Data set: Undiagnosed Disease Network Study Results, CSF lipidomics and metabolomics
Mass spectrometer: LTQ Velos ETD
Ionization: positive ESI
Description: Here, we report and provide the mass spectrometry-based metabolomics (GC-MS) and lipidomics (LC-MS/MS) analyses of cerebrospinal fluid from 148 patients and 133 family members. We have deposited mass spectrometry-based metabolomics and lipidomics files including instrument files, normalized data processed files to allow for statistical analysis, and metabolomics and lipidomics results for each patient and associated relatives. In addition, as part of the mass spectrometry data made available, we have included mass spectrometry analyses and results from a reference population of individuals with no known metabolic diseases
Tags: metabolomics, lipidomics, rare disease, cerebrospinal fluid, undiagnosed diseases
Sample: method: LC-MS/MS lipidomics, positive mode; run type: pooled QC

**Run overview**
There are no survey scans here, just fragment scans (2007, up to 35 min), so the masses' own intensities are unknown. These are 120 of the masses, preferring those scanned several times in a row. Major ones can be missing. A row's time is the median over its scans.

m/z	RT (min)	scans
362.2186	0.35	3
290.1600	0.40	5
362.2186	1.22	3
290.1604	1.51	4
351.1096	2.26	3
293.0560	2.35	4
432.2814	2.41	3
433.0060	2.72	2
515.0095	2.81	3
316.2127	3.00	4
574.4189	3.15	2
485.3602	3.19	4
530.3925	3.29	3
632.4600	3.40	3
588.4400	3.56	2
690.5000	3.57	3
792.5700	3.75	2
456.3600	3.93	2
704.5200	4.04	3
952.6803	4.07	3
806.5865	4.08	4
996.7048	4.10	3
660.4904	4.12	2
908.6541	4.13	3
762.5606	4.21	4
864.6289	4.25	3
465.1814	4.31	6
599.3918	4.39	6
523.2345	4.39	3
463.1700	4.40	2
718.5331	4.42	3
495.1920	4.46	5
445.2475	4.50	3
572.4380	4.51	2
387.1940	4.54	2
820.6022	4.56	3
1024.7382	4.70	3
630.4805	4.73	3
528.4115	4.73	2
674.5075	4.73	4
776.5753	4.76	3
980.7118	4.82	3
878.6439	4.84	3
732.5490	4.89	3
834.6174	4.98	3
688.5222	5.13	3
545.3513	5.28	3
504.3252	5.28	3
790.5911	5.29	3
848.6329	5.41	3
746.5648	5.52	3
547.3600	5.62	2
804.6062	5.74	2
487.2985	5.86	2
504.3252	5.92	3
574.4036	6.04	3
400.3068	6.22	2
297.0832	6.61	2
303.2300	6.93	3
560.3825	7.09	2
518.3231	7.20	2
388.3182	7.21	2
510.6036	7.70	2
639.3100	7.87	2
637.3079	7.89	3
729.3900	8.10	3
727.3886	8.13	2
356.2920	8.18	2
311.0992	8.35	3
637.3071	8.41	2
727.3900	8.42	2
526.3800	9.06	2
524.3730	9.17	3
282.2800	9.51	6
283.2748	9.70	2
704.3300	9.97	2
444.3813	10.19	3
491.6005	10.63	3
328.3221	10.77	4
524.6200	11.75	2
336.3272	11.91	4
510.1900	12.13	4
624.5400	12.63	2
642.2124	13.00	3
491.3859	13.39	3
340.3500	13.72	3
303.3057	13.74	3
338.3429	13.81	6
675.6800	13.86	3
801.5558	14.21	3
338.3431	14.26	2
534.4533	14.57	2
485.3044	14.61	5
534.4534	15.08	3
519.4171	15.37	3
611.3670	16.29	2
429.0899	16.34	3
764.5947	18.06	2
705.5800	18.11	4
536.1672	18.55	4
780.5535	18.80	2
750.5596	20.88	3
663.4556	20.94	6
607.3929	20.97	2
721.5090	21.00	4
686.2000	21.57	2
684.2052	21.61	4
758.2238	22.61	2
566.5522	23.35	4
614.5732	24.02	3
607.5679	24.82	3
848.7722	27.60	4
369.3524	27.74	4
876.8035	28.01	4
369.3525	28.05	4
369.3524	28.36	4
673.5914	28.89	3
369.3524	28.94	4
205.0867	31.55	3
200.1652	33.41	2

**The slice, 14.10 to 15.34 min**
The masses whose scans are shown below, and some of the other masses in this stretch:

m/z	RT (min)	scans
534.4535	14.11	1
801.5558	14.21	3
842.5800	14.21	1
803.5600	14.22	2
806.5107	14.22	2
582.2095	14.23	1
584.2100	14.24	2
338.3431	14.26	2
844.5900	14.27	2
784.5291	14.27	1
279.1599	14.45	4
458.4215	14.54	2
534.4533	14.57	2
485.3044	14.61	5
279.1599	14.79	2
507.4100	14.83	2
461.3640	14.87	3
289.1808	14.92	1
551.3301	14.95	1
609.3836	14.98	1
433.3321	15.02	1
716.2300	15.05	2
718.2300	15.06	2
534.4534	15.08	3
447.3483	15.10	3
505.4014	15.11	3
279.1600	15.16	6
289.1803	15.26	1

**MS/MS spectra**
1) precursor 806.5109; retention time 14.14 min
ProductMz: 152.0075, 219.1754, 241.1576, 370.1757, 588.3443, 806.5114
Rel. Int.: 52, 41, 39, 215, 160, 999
Tentatively CC(C)Cc1cc(Cn2c(=O)n(Cc3cc(CC(C)C)c(O)c(C(C)(C)C)c3)c(=O)n(Cc3cc(CC(C)C)c(O)c(C(C)(C)C)c3)c2=O)cc(C(C)(C)C)c1O or a related isomer (C48H69N3O6, [M+Na]+). Class: Benzene and substituted derivatives.
Peak formulas, by exact mass:
- 152.0075: C3H3N3NaO3+
- 219.1754: C15H23O+
- 241.1576: C15H22NaO+
- 370.1757: C18H25N3NaO4+
- 806.5114: C48H69N3NaO6+ precursor

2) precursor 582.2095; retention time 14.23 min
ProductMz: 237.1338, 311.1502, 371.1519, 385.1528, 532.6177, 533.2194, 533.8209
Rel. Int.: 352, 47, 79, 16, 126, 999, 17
Ranked ion formulas (unconfirmed): C32H33NNaO8+, score 0.11. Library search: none.

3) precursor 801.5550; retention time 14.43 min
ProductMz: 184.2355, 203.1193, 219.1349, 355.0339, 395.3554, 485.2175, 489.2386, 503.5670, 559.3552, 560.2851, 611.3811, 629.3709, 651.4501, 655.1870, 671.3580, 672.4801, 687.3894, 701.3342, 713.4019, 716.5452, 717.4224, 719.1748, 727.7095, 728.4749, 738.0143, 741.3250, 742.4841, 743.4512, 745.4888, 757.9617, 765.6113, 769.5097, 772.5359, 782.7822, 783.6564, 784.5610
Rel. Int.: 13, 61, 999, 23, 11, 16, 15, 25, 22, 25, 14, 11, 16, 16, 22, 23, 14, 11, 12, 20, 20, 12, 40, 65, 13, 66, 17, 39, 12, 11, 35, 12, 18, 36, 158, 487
This mass peaks at the same time as that of scan 1, and the two masses fit one molecule, C48H69N3O6, as [M+Na]+ there and [M+NH4]+ here. From this scan alone: [M+NH4]+ of C48H69N3O6; best candidate, uncertain: Irganox 3114, CC(C)(C)c1cc(Cn2c(=O)n(Cc3cc(C(C)(C)C)c(O)c(C(C)(C)C)c3)c(=O)n(Cc3cc(C(C)(C)C)c(O)c(C(C)(C)C)c3)c2=O)cc(C(C)(C)C)c1O. This scan alone may not settle the call.
Peak formulas, by exact mass:
- 203.1193: C12H15N2O+
- 219.1349: C9H19N2O4+
Chance of each structure for C48H69N3O6 [M+NH4]+:
- Irganox 3114, CC(C)(C)c1cc(Cn2c(=O)n(Cc3cc(C(C)(C)C)c(O)c(C(C)(C)C)c3)c(=O)n(Cc3cc(C(C)(C)C)c(O)c(C(C)(C)C)c3)c2=O)cc(C(C)(C)C)c1O, p=0.57
- something else, p=0.43

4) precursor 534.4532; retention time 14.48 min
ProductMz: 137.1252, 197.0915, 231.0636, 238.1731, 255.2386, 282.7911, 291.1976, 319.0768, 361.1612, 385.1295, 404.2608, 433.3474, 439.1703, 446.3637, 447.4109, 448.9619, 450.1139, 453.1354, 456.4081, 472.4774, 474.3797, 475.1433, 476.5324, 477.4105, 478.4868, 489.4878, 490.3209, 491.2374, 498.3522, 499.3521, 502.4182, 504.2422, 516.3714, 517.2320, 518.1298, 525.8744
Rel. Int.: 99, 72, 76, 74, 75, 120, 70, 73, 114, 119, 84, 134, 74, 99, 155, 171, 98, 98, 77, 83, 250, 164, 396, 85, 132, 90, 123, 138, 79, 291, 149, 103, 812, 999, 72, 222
Best ion formula, uncertain: C33H60NO4+.

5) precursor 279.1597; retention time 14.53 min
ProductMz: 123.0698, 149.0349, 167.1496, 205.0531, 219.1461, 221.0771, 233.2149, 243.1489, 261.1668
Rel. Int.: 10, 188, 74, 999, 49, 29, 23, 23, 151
Composition C16H23O4+; not identified further. This scan alone may not settle the call. Some main peaks are unassigned, so the spectrum may be mixed.

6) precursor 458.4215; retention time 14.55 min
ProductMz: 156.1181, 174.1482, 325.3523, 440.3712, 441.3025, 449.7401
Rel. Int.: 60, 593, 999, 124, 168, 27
Composition C27H56NO4+; not identified further. This scan alone may not settle the call.

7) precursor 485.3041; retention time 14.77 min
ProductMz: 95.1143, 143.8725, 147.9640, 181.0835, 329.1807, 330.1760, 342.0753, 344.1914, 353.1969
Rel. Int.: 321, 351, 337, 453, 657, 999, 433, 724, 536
Best ion formula, uncertain: C28H46KO4+. Another ion of the same compound would help confirm this.

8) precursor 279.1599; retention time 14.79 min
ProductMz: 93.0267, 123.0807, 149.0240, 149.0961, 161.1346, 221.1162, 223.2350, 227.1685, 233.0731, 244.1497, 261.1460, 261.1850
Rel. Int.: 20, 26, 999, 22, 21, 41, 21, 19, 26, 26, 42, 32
Likely formula C16H22O4 ([M+H]+, ion C16H23O4+).
Peak formulas, by exact mass:
- 149.0240: C8H5O3+
Chance of each structure for C16H22O4 [M+H]+:
- Dibutyl phthalate, CCCCOC(=O)c1ccccc1C(=O)OCCCC, p=0.26
- Diisobutyl phthalate, CC(C)COC(=O)c1ccccc1C(=O)OCC(C)C, p=0.06
- Octyl hydrogen phthalate, CCCCCCCCOC(=O)c1ccccc1C(=O)O, p=0.05
- something else, p=0.63

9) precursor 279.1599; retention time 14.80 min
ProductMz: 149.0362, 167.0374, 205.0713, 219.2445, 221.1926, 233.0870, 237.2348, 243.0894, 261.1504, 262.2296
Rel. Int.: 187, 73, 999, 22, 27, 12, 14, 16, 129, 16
Composition C16H23O4+; not identified further. This scan alone may not settle the call. Some main peaks are unassigned, so the spectrum may be mixed.

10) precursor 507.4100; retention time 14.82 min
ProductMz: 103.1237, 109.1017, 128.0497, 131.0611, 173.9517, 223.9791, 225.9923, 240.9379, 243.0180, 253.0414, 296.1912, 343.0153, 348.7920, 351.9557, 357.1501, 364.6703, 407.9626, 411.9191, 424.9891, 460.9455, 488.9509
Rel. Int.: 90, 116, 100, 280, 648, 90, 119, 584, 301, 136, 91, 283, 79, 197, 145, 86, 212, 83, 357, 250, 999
Fragments with one fitting formula: 131.0611 C8H7N2+, 128.0497 C9H6N+, 109.1017 C8H13+, 103.1237 C5H15N2+. No formula scored well. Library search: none.

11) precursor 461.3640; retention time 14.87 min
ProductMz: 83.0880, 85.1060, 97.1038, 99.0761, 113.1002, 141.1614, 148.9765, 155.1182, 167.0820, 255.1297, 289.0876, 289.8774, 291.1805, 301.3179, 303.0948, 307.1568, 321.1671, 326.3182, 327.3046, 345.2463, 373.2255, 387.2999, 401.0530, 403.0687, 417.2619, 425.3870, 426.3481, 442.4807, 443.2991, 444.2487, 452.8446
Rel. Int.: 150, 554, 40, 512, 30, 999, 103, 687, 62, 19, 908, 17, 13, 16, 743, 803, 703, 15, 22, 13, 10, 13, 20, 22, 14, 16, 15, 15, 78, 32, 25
Fragments with one fitting formula: 167.0820 C8H11N2O2+, 155.1182 C8H15N2O+. No formula scored well. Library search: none.

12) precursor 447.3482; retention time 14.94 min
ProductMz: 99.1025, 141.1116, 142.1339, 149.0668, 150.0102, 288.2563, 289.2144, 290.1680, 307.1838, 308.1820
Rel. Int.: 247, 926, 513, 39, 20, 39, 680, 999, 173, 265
Best ion formula, uncertain: C28H47O4+. This scan alone may not settle the call. Some main peaks are unassigned, so the spectrum may be mixed.

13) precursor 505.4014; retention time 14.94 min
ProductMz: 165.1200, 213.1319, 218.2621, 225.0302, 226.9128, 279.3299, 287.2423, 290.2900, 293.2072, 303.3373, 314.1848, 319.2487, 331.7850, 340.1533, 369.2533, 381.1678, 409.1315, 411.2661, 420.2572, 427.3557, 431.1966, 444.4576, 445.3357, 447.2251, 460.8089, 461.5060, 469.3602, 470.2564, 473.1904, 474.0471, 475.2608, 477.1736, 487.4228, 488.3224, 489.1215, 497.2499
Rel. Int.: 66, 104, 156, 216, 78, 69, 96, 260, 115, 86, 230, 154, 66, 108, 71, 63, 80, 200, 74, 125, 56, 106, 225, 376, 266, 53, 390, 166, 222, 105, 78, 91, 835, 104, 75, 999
Best ion formula, uncertain: C30H53N2O4+. This scan alone may not settle the call. Some main peaks are unassigned, so the spectrum may be mixed.

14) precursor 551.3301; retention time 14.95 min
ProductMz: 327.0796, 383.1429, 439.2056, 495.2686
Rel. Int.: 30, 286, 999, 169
[M+H]+ of C34H47O4P; best candidate, uncertain: bis(2,4-ditert-butylphenyl) phenyl phosphate, CC(C)(C)c1ccc(OP(=O)(Oc2ccccc2)Oc2ccc(C(C)(C)C)cc2C(C)(C)C)c(C(C)(C)C)c1. Class: Organic phosphoric acids and derivatives.
Peak formulas, by exact mass:
- 383.1429: C22H24O4P+
- 439.2056: C26H32O4P+
- 495.2686: C30H40O4P+ loss of C4H8
Chance of each structure for C34H47O4P [M+H]+:
- bis(2,4-ditert-butylphenyl) phenyl phosphate, CC(C)(C)c1ccc(OP(=O)(Oc2ccccc2)Oc2ccc(C(C)(C)C)cc2C(C)(C)C)c(C(C)(C)C)c1, p=0.55
- something else, p=0.45

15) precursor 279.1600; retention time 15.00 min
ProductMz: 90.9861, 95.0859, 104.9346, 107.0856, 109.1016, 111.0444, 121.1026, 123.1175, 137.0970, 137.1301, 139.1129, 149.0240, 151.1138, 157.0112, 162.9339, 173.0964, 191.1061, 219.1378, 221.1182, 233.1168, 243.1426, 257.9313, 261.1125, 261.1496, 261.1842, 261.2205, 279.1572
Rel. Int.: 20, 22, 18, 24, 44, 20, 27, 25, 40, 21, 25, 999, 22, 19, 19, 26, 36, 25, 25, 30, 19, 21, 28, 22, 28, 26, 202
Likely formula C16H22O4 ([M+H]+, ion C16H23O4+).
Peak formulas, by exact mass:
- 109.1016: C8H13+
- 149.0240: C8H5O3+
- 279.1572: C16H23O4+ precursor

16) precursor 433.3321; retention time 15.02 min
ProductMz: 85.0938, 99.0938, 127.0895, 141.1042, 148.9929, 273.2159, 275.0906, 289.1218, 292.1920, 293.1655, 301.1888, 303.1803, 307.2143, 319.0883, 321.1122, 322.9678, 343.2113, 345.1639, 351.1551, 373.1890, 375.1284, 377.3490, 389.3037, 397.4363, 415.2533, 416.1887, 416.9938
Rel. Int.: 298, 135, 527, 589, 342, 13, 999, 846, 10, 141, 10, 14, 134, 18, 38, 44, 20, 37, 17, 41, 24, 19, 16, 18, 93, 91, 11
Best ion formula, uncertain: C27H45O4+. This scan alone may not settle the call. Some main peaks are unassigned, so the spectrum may be mixed.

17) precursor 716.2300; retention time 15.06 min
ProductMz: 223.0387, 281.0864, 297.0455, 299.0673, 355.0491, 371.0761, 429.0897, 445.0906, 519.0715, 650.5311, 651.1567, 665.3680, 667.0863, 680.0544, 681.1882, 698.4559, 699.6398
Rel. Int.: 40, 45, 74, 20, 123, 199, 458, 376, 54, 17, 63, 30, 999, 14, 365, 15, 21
Likely siloxane background ion. This scan alone may not settle the call.

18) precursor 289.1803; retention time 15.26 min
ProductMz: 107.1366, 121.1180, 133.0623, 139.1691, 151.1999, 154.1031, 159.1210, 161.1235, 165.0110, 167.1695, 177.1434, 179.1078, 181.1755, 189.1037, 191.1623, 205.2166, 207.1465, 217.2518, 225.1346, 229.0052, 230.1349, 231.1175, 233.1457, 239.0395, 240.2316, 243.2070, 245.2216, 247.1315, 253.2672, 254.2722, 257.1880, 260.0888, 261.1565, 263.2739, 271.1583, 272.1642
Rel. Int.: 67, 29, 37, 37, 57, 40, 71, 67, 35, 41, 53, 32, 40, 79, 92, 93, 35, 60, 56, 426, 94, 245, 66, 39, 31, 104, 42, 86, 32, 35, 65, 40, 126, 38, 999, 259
Best ion formula, uncertain: C18H25O3+. This scan alone may not settle the call.

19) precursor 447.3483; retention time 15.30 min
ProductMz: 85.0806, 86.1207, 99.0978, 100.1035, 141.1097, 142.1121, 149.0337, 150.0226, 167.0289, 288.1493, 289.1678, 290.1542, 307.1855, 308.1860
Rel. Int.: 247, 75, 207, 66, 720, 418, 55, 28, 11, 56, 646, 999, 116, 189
Composition C28H47O4+; not identified further. This scan alone may not settle the call. Some main peaks are unassigned, so the spectrum may be mixed.

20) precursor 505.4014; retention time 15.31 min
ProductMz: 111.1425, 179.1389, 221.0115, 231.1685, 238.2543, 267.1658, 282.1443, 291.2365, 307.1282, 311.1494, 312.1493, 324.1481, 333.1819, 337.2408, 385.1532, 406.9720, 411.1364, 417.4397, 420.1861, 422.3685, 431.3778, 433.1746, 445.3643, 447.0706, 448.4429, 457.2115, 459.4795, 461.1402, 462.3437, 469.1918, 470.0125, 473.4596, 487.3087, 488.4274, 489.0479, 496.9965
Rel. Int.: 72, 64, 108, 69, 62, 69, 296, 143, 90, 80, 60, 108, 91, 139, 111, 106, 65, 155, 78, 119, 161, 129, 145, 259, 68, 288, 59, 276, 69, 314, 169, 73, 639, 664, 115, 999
Best ion formula, uncertain: C30H53N2O4+. This scan alone may not settle the call. Some main peaks are unassigned, so the spectrum may be mixed.

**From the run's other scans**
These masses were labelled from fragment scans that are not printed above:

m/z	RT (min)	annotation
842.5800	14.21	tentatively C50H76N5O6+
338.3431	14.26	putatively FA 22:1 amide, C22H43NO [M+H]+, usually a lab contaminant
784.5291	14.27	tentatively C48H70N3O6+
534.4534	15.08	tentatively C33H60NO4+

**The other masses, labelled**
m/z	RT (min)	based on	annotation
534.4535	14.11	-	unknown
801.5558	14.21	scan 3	tentatively Irganox 3114, C48H69N3O6 [M+NH4]+, usually a lab contaminant
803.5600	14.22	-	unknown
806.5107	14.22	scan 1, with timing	tentatively CC(C)Cc1cc(Cn2c(=O)n(Cc3cc(CC(C)C)c(O)c(C(C)(C)C)c3)c(=O)n(Cc3cc(CC(C)C)c(O)c(C(C)(C)C)c3)c2=O)cc(C(C)(C)C)c1O or an isomer, C48H69N3O6 [M+Na]+, usually a lab contaminant, though it may just be [M+Na]+ of the molecule that gives 801.5558 (tentatively Irganox 3114), usually a lab contaminant
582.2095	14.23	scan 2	unknown
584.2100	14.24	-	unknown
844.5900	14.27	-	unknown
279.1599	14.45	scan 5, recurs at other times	probably C16H23O4+ (the spectrum may be mixed) (perhaps background, or a peak's tail)
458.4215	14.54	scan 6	probably C27H56NO4+
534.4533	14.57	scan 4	tentatively C33H60NO4+
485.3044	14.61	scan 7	tentatively C28H46KO4+
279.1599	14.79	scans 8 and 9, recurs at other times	probably C16H22O4 [M+H]+ (perhaps background, or a peak's tail)
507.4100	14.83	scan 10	unknown
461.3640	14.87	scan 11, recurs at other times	unknown (perhaps background, or a peak's tail)
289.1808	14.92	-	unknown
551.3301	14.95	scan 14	tentatively bis(2,4-ditert-butylphenyl) phenyl phosphate, C34H47O4P [M+H]+, usually a lab contaminant
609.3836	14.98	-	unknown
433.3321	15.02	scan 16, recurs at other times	tentatively C27H45O4+ (the spectrum may be mixed) (perhaps background, or a peak's tail)
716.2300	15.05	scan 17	probably a siloxane background ion
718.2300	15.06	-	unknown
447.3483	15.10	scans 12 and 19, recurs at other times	tentatively C28H47O4+ (the spectrum may be mixed) (perhaps background, or a peak's tail)
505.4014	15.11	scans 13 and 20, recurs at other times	tentatively C30H53N2O4+ (the spectrum may be mixed) (perhaps background, or a peak's tail)
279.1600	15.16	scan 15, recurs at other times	probably C16H22O4 [M+H]+ (perhaps background, or a peak's tail)
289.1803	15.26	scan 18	tentatively C18H25O3+